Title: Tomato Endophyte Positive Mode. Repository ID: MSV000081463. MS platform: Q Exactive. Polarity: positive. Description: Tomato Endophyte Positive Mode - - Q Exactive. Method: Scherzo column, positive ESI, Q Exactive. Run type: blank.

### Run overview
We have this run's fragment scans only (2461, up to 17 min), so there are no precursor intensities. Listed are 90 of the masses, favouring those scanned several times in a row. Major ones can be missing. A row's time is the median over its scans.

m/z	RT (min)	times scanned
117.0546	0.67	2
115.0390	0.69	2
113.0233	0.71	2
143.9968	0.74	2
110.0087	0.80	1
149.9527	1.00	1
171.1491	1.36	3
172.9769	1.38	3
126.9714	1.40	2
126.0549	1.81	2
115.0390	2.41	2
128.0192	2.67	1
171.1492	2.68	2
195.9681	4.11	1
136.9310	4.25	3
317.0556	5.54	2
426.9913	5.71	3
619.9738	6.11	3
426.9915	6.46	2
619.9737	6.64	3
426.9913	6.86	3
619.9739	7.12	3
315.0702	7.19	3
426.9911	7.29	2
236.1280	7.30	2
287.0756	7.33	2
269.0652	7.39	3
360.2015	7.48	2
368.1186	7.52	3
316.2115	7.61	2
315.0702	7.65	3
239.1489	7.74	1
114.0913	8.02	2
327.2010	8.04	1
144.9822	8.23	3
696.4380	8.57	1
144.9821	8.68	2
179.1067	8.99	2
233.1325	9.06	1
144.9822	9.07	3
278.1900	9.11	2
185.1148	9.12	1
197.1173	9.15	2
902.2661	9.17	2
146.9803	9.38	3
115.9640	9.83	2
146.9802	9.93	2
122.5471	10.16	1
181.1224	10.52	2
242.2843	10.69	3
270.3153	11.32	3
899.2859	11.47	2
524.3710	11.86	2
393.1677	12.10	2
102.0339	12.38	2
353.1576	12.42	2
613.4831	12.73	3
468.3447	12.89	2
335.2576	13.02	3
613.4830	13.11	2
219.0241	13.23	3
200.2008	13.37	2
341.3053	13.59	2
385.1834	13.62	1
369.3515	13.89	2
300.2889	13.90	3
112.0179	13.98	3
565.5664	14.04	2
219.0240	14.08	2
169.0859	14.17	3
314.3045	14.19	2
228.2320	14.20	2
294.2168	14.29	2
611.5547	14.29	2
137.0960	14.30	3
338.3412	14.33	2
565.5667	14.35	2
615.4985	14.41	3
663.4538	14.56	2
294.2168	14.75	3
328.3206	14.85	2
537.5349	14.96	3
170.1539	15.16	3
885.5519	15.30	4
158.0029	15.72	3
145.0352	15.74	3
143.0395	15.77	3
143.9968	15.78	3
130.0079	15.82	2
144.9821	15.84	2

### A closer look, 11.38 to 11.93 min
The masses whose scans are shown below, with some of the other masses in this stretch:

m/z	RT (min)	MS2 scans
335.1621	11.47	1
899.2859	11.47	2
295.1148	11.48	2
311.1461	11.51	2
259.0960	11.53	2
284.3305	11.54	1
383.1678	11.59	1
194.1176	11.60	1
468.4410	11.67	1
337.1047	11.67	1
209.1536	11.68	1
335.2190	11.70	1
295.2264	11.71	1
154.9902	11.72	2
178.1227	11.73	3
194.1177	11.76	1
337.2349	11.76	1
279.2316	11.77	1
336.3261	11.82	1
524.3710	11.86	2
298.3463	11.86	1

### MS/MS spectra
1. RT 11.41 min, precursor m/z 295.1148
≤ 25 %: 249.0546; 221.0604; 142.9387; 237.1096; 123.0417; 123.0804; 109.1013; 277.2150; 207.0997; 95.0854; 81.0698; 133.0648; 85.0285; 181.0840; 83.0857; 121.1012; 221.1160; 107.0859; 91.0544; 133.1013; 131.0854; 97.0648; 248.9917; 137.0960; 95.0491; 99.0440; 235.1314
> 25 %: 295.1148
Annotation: Tentative composition C13H20NaO6+. This ion alone may not settle the call. Estimated probability 0.86.
Peak formulas, by exact mass:
m/z 295.1148 C13H20NaO6+ precursor
m/z 237.1096 C11H18NaO4+ loss of C2H2O2
m/z 207.0997 C10H16NaO3+ loss of C3H4O3
m/z 181.0840 C8H14NaO3+ loss of C5H6O3
m/z 137.0960 C9H13O+ loss of C4H7NaO5
m/z 133.1013 C10H13+ loss of C3H7NaO6
m/z 133.0648 C9H9O+
m/z 131.0854 C10H11+
m/z 123.0804 C8H11O+ loss of C5H9NaO5
m/z 123.0417 C5H8NaO2+ loss of C8H12O4
m/z 121.1012 C9H13+ loss of C4H7NaO6
m/z 109.1013 C8H13+ loss of C5H7NaO6
m/z 107.0859 C8H11+ loss of C5H9NaO6
m/z 99.0440 C5H7O2+ loss of C8H13NaO4
m/z 97.0648 C6H9O+ loss of C7H11NaO5
m/z 95.0854 C7H11+
m/z 95.0491 C6H7O+
m/z 91.0544 C7H7+
m/z 85.0285 C4H5O2+
m/z 83.0857 C6H11+
m/z 81.0698 C6H9+

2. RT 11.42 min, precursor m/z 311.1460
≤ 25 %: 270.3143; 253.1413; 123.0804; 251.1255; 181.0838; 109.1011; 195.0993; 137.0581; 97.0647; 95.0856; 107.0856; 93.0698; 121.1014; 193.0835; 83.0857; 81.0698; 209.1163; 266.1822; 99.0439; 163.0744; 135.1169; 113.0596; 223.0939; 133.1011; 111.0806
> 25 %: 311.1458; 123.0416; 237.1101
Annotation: Ion C14H24NaO6+, likely [M+Na]+ of C14H24O6; structure open. Estimated probability 0.75.
Peak formulas, by exact mass:
m/z 311.1458 C14H24NaO6+ precursor
m/z 253.1413 C12H22NaO4+ loss of C2H2O2
m/z 251.1255 C12H20NaO4+ loss of C2H4O2
m/z 237.1101 C11H18NaO4+ loss of C3H6O2
m/z 223.0939 C10H16NaO4+ loss of C4H8O2
m/z 209.1163 C12H17O3+
m/z 195.0993 C9H16NaO3+ loss of C5H8O3
m/z 193.0835 C9H14NaO3+ loss of C5H10O3
m/z 181.0838 C8H14NaO3+ loss of C6H10O3
m/z 137.0581 C6H10NaO2+ loss of C8H14O4
m/z 135.1169 C10H15+ loss of C4H9NaO6
m/z 133.1011 C10H13+
m/z 123.0804 C8H11O+ loss of C6H13NaO5
m/z 123.0416 C5H8NaO2+ loss of C9H16O4
m/z 121.1014 C9H13+ loss of C5H11NaO6
m/z 113.0596 C6H9O2+ loss of C8H15NaO4
m/z 111.0806 C7H11O+
m/z 109.1011 C8H13+
m/z 107.0856 C8H11+
m/z 99.0439 C5H7O2+
m/z 97.0647 C6H9O+
m/z 95.0856 C7H11+
m/z 93.0698 C7H9+
m/z 83.0857 C6H11+
m/z 81.0698 C6H9+

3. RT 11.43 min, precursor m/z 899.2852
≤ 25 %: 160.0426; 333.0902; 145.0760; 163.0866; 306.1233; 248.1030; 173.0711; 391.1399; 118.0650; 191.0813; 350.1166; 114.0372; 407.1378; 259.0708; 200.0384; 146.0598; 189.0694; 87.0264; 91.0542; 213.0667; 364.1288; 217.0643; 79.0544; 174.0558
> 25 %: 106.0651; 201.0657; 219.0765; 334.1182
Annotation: Fragments with one fitting formula: 145.0760 C9H9N2+, 118.0650 C8H8N+, 106.0651 C7H8N+.

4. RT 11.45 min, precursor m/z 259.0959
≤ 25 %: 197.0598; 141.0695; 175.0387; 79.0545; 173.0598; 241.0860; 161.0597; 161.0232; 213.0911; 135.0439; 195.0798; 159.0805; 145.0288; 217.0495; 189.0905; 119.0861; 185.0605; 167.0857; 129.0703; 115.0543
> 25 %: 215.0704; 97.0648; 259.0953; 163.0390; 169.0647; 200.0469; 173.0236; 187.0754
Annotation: Ion formula C15H15O4+; adduct and structure open. Estimated probability 0.99.
Peak formulas, by exact mass:
m/z 259.0953 C15H15O4+ precursor
m/z 241.0860 C15H13O3+ loss of H2O
m/z 217.0495 C12H9O4+ loss of C3H6
m/z 215.0704 C13H11O3+ loss of C2H4O
m/z 213.0911 C14H13O2+ loss of CH2O2
m/z 200.0469 C12H8O3+•
m/z 197.0598 C13H9O2+ loss of C2H6O2
m/z 195.0798 C14H11O+ loss of CH2O2 + H2O
m/z 189.0905 C12H13O2+ loss of C3H2O2
m/z 187.0754 C12H11O2+ loss of C3H4O2
m/z 185.0605 C12H9O2+ loss of C3H6O2
m/z 175.0387 C10H7O3+ loss of C5H8O
m/z 173.0598 C11H9O2+ loss of C4H6O2
m/z 169.0647 C12H9O+ loss of C3H6O3
m/z 167.0857 C13H11+ loss of C2H4O4
m/z 163.0390 C9H7O3+ loss of C6H8O
m/z 161.0597 C10H9O2+ loss of C5H6O2
m/z 161.0232 C9H5O3+ loss of C6H10O
m/z 159.0805 C11H11O+ loss of C4H4O3
m/z 145.0288 C9H5O2+ loss of C6H10O2
m/z 141.0695 C11H9+ loss of C4H6O4
m/z 135.0439 C8H7O2+ loss of C7H8O2
m/z 129.0703 C10H9+ loss of C5H6O4
m/z 119.0861 C9H11+ loss of C6H4O4
m/z 115.0543 C9H7+ loss of C6H8O4
m/z 97.0648 C6H9O+ loss of C9H6O3
m/z 79.0545 C6H7+ loss of C9H8O4

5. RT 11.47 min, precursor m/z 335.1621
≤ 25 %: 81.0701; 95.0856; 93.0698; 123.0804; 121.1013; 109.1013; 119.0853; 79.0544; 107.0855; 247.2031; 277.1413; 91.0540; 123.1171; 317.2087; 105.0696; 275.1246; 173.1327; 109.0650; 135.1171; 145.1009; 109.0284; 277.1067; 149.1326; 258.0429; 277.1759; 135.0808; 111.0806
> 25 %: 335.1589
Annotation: Fragments with one fitting formula: 173.1327 C13H17+, 149.1326 C11H17+, 145.1009 C11H13+, 135.1171 C10H15+, 135.0808 C9H11O+, 123.1171 C9H15+, 123.0804 C8H11O+, 121.1013 C9H13+, 119.0853 C9H11+, 111.0806 C7H11O+, 109.1013 C8H13+, 109.0650 C7H9O+, 109.0284 C6H5O2+, 107.0855 C8H11+, 105.0696 C8H9+, 95.0856 C7H11+, 93.0698 C7H9+, 91.0540 C7H7+, 81.0701 C6H9+, 79.0544 C6H7+. Commonly read as 91.0540 (benzyl or tropylium), though other structures fit.

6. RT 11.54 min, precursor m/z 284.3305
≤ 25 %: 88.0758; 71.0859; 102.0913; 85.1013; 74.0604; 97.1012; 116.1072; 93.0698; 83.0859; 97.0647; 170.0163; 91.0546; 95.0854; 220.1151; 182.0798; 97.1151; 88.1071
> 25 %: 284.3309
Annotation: Tentative composition C19H42N+.

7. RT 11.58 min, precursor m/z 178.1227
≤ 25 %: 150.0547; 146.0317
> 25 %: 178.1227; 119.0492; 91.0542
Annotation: Ion formula C11H16NO+; adduct and structure open. Estimated probability 1.00.
Peak formulas, by exact mass:
m/z 178.1227 C11H16NO+ precursor
m/z 119.0492 C8H7O+ loss of C3H9N
m/z 91.0542 C7H7+ loss of C4H9NO
Chance of each structure for C11H16NO [M]+:
12% [(E)-2-(4-hydroxyphenyl)ethenyl]-trimethylazanium, C[N+](C)(C)C=Cc1ccc(O)cc1
10% trimethyl(phenacyl)azanium, C[N+](C)(C)CC(=O)c1ccccc1
6% trimethyl-(4-methylbenzoyl)azanium, Cc1ccc(C(=O)[N+](C)(C)C)cc1
5% (2-formylphenyl)methyl-trimethylazanium, C[N+](C)(C)Cc1ccccc1C=O
67% something else

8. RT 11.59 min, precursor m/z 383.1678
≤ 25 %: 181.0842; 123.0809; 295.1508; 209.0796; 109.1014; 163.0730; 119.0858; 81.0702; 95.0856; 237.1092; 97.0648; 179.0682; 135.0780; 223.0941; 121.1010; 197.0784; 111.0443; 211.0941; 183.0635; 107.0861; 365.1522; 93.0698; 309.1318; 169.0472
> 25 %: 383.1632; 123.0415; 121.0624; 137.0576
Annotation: Candidate ion formulas, none certain: C17H28NaO8+ 0.28. Mass differences fit C6H10O4 to 237.1092. Fragments with one fitting formula: 123.0809 C8H11O+, 121.1010 C9H13+, 119.0858 C9H11+, 111.0443 C6H7O2+, 109.1014 C8H13+, 107.0861 C8H11+, 97.0648 C6H9O+, 95.0856 C7H11+, 93.0698 C7H9+, 81.0702 C6H9+.

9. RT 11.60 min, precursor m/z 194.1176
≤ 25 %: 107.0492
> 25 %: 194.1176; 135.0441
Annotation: Ion formula C11H16NO2+; adduct and structure open. Estimated probability 0.99.
Peak formulas, by exact mass:
m/z 194.1176 C11H16NO2+ precursor
m/z 135.0441 C8H7O2+ loss of C3H9N
m/z 107.0492 C7H7O+ loss of C4H9NO

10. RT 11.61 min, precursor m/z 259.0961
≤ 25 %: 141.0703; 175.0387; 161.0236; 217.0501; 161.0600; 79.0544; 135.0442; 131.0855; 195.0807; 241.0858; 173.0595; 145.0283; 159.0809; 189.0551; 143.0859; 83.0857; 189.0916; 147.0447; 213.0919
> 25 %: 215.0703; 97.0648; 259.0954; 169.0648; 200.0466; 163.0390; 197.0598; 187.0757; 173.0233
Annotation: Ion formula C15H15O4+; adduct and structure open. Estimated probability 0.99.
Peak formulas, by exact mass:
m/z 259.0954 C15H15O4+ precursor
m/z 241.0858 C15H13O3+ loss of H2O
m/z 217.0501 C12H9O4+ loss of C3H6
m/z 215.0703 C13H11O3+ loss of C2H4O
m/z 200.0466 C12H8O3+•
m/z 197.0598 C13H9O2+ loss of C2H6O2
m/z 195.0807 C14H11O+ loss of CH2O2 + H2O
m/z 189.0916 C12H13O2+ loss of C3H2O2
m/z 189.0551 C11H9O3+ loss of C4H6O
m/z 187.0757 C12H11O2+ loss of C3H4O2
m/z 175.0387 C10H7O3+ loss of C5H8O
m/z 173.0595 C11H9O2+ loss of C4H6O2
m/z 169.0648 C12H9O+ loss of C3H6O3
m/z 163.0390 C9H7O3+ loss of C6H8O
m/z 161.0600 C10H9O2+ loss of C5H6O2
m/z 161.0236 C9H5O3+ loss of C6H10O
m/z 159.0809 C11H11O+ loss of C4H4O3
m/z 145.0283 C9H5O2+ loss of C6H10O2
m/z 143.0859 C11H11+ loss of C4H4O4
m/z 141.0703 C11H9+ loss of C4H6O4
m/z 135.0442 C8H7O2+ loss of C7H8O2
m/z 131.0855 C10H11+ loss of C5H4O4
m/z 97.0648 C6H9O+ loss of C9H6O3
m/z 79.0544 C6H7+ loss of C9H8O4

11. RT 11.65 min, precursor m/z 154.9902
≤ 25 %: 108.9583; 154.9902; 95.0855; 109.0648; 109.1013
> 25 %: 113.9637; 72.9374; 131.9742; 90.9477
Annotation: Likely inorganic or metal-containing ion. Estimated probability 0.80.

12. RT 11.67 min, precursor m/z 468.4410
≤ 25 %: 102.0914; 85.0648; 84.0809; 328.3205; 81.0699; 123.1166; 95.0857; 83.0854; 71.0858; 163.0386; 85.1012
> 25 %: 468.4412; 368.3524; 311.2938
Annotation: [M+H]+ of C29H57NO3; probably CCCCCCCCCCCCCCCCCC(=O)OCCN1C(C)(C)CC(O)CC1(C)C or a near isomer. Estimated probability 0.71.
Peak formulas, by exact mass:
m/z 468.4412 C29H58NO3+ precursor
m/z 368.3524 C23H46NO2+ loss of C6H12O
m/z 328.3205 C20H42NO2+ loss of C9H16O
m/z 311.2938 C20H39O2+ loss of C9H19NO
m/z 123.1166 C9H15+
m/z 102.0914 C5H12NO+
m/z 95.0857 C7H11+
m/z 85.0648 C5H9O+
m/z 84.0809 C5H10N+
m/z 83.0854 C6H11+
m/z 81.0699 C6H9+
m/z 71.0858 C5H11+

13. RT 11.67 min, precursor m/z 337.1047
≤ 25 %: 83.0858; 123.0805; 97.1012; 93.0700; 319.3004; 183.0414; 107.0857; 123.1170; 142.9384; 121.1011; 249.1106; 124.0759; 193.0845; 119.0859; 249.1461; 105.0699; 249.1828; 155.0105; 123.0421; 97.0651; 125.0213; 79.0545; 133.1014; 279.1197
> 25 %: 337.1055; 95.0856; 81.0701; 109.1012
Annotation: Ion C18H18NaO5+, likely [M+Na]+ of C18H18O5; structure open. Estimated probability 0.76.
Peak formulas, by exact mass:
m/z 337.1055 C18H18NaO5+ precursor
m/z 183.0414 C10H8NaO2+ loss of C8H10O3
m/z 133.1014 C10H13+
m/z 125.0213 C4H6NaO3+
m/z 123.0805 C8H11O+
m/z 123.0421 C5H8NaO2+
m/z 121.1011 C9H13+
m/z 119.0859 C9H11+
m/z 109.1012 C8H13+
m/z 107.0857 C8H11+
m/z 105.0699 C8H9+
m/z 97.1012 C7H13+
m/z 97.0651 C6H9O+
m/z 95.0856 C7H11+
m/z 93.0700 C7H9+
m/z 83.0858 C6H11+
m/z 81.0701 C6H9+
m/z 79.0545 C6H7+

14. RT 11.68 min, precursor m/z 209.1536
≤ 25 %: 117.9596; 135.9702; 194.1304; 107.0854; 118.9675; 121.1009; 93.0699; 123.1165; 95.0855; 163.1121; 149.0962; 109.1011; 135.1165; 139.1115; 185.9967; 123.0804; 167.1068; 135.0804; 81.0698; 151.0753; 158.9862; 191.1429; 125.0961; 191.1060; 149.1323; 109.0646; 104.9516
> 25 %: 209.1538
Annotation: Ion C13H21O2+, likely [M+H]+ of C13H20O2; structure open.

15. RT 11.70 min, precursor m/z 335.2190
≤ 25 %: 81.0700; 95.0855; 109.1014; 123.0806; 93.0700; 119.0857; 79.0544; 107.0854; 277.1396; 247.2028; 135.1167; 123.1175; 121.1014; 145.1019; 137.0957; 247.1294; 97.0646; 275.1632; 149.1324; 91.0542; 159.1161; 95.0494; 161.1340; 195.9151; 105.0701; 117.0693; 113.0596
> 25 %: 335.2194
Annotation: Ion C18H32NaO4+, likely [M+Na]+ of C18H32O4; structure open. Estimated probability 0.87.
Peak formulas, by exact mass:
m/z 335.2194 C18H32NaO4+ precursor
m/z 247.2028 C15H28NaO+ loss of C3H4O3
m/z 159.1161 C12H15+
m/z 149.1324 C11H17+ loss of C7H15NaO4
m/z 145.1019 C11H13+
m/z 137.0957 C9H13O+ loss of C9H19NaO3
m/z 135.1167 C10H15+
m/z 123.1175 C9H15+
m/z 123.0806 C8H11O+
m/z 121.1014 C9H13+
m/z 119.0857 C9H11+
m/z 117.0693 C9H9+
m/z 113.0596 C6H9O2+
m/z 109.1014 C8H13+
m/z 107.0854 C8H11+
m/z 105.0701 C8H9+
m/z 97.0646 C6H9O+
m/z 95.0855 C7H11+
m/z 95.0494 C6H7O+
m/z 93.0700 C7H9+
m/z 91.0542 C7H7+
m/z 81.0700 C6H9+
m/z 79.0544 C6H7+

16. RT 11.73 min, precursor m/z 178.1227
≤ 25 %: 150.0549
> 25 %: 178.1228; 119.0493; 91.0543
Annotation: Ion formula C11H16NO+; adduct and structure open. Estimated probability 1.00.
Peak formulas, by exact mass:
m/z 178.1228 C11H16NO+ precursor
m/z 119.0493 C8H7O+ loss of C3H9N
m/z 91.0543 C7H7+ loss of C4H9NO
Chance of each structure for C11H16NO [M]+:
12% [(E)-2-(4-hydroxyphenyl)ethenyl]-trimethylazanium, C[N+](C)(C)C=Cc1ccc(O)cc1
10% trimethyl(phenacyl)azanium, C[N+](C)(C)CC(=O)c1ccccc1
6% trimethyl-(4-methylbenzoyl)azanium, Cc1ccc(C(=O)[N+](C)(C)C)cc1
5% (2-formylphenyl)methyl-trimethylazanium, C[N+](C)(C)Cc1ccccc1C=O
67% something else

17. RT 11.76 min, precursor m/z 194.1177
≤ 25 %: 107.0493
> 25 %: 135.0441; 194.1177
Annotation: Ion formula C11H16NO2+; adduct and structure open. Estimated probability 0.99.
Peak formulas, by exact mass:
m/z 194.1177 C11H16NO2+ precursor
m/z 135.0441 C8H7O2+ loss of C3H9N
m/z 107.0493 C7H7O+ loss of C4H9NO

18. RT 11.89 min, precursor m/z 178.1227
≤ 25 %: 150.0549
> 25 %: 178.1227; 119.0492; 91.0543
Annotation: Ion formula C11H16NO+; adduct and structure open. Estimated probability 1.00.
Peak formulas, by exact mass:
m/z 178.1227 C11H16NO+ precursor
m/z 119.0492 C8H7O+ loss of C3H9N
m/z 91.0543 C7H7+ loss of C4H9NO
Chance of each structure for C11H16NO [M]+:
12% [(E)-2-(4-hydroxyphenyl)ethenyl]-trimethylazanium, C[N+](C)(C)C=Cc1ccc(O)cc1
10% trimethyl(phenacyl)azanium, C[N+](C)(C)CC(=O)c1ccccc1
6% trimethyl-(4-methylbenzoyl)azanium, Cc1ccc(C(=O)[N+](C)(C)C)cc1
5% (2-formylphenyl)methyl-trimethylazanium, C[N+](C)(C)Cc1ccccc1C=O
67% something else

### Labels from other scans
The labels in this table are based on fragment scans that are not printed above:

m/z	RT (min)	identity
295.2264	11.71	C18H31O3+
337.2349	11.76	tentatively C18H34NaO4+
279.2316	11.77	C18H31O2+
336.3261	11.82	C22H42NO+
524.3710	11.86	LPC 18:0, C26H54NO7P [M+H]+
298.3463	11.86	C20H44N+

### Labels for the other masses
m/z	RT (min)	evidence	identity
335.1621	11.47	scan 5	unassigned
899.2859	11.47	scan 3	unassigned
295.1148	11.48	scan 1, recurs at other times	tentatively C13H20NaO6+ (perhaps background, or a peak's tail)
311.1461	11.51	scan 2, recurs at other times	probably C14H24O6 [M+Na]+ (perhaps background, or a peak's tail)
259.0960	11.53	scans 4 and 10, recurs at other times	C15H15O4+ (perhaps background, or a peak's tail)
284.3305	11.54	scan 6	tentatively C19H42N+
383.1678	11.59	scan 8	unassigned
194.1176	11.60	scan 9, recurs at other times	C11H16NO2+ (perhaps background, or a peak's tail)
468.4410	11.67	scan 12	likely CCCCCCCCCCCCCCCCCC(=O)OCCN1C(C)(C)CC(O)CC1(C)C or an isomer, C29H57NO3 [M+H]+, usually a lab contaminant
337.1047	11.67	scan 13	probably C18H18O5 [M+Na]+
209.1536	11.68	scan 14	probably C13H20O2 [M+H]+
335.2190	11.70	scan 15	probably C18H32O4 [M+Na]+
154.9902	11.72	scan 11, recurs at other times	probably an inorganic or metal-containing ion (perhaps background, or a peak's tail)
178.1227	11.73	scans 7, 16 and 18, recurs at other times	C11H16NO+ (perhaps background, or a peak's tail)
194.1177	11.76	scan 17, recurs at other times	C11H16NO2+ (perhaps background, or a peak's tail)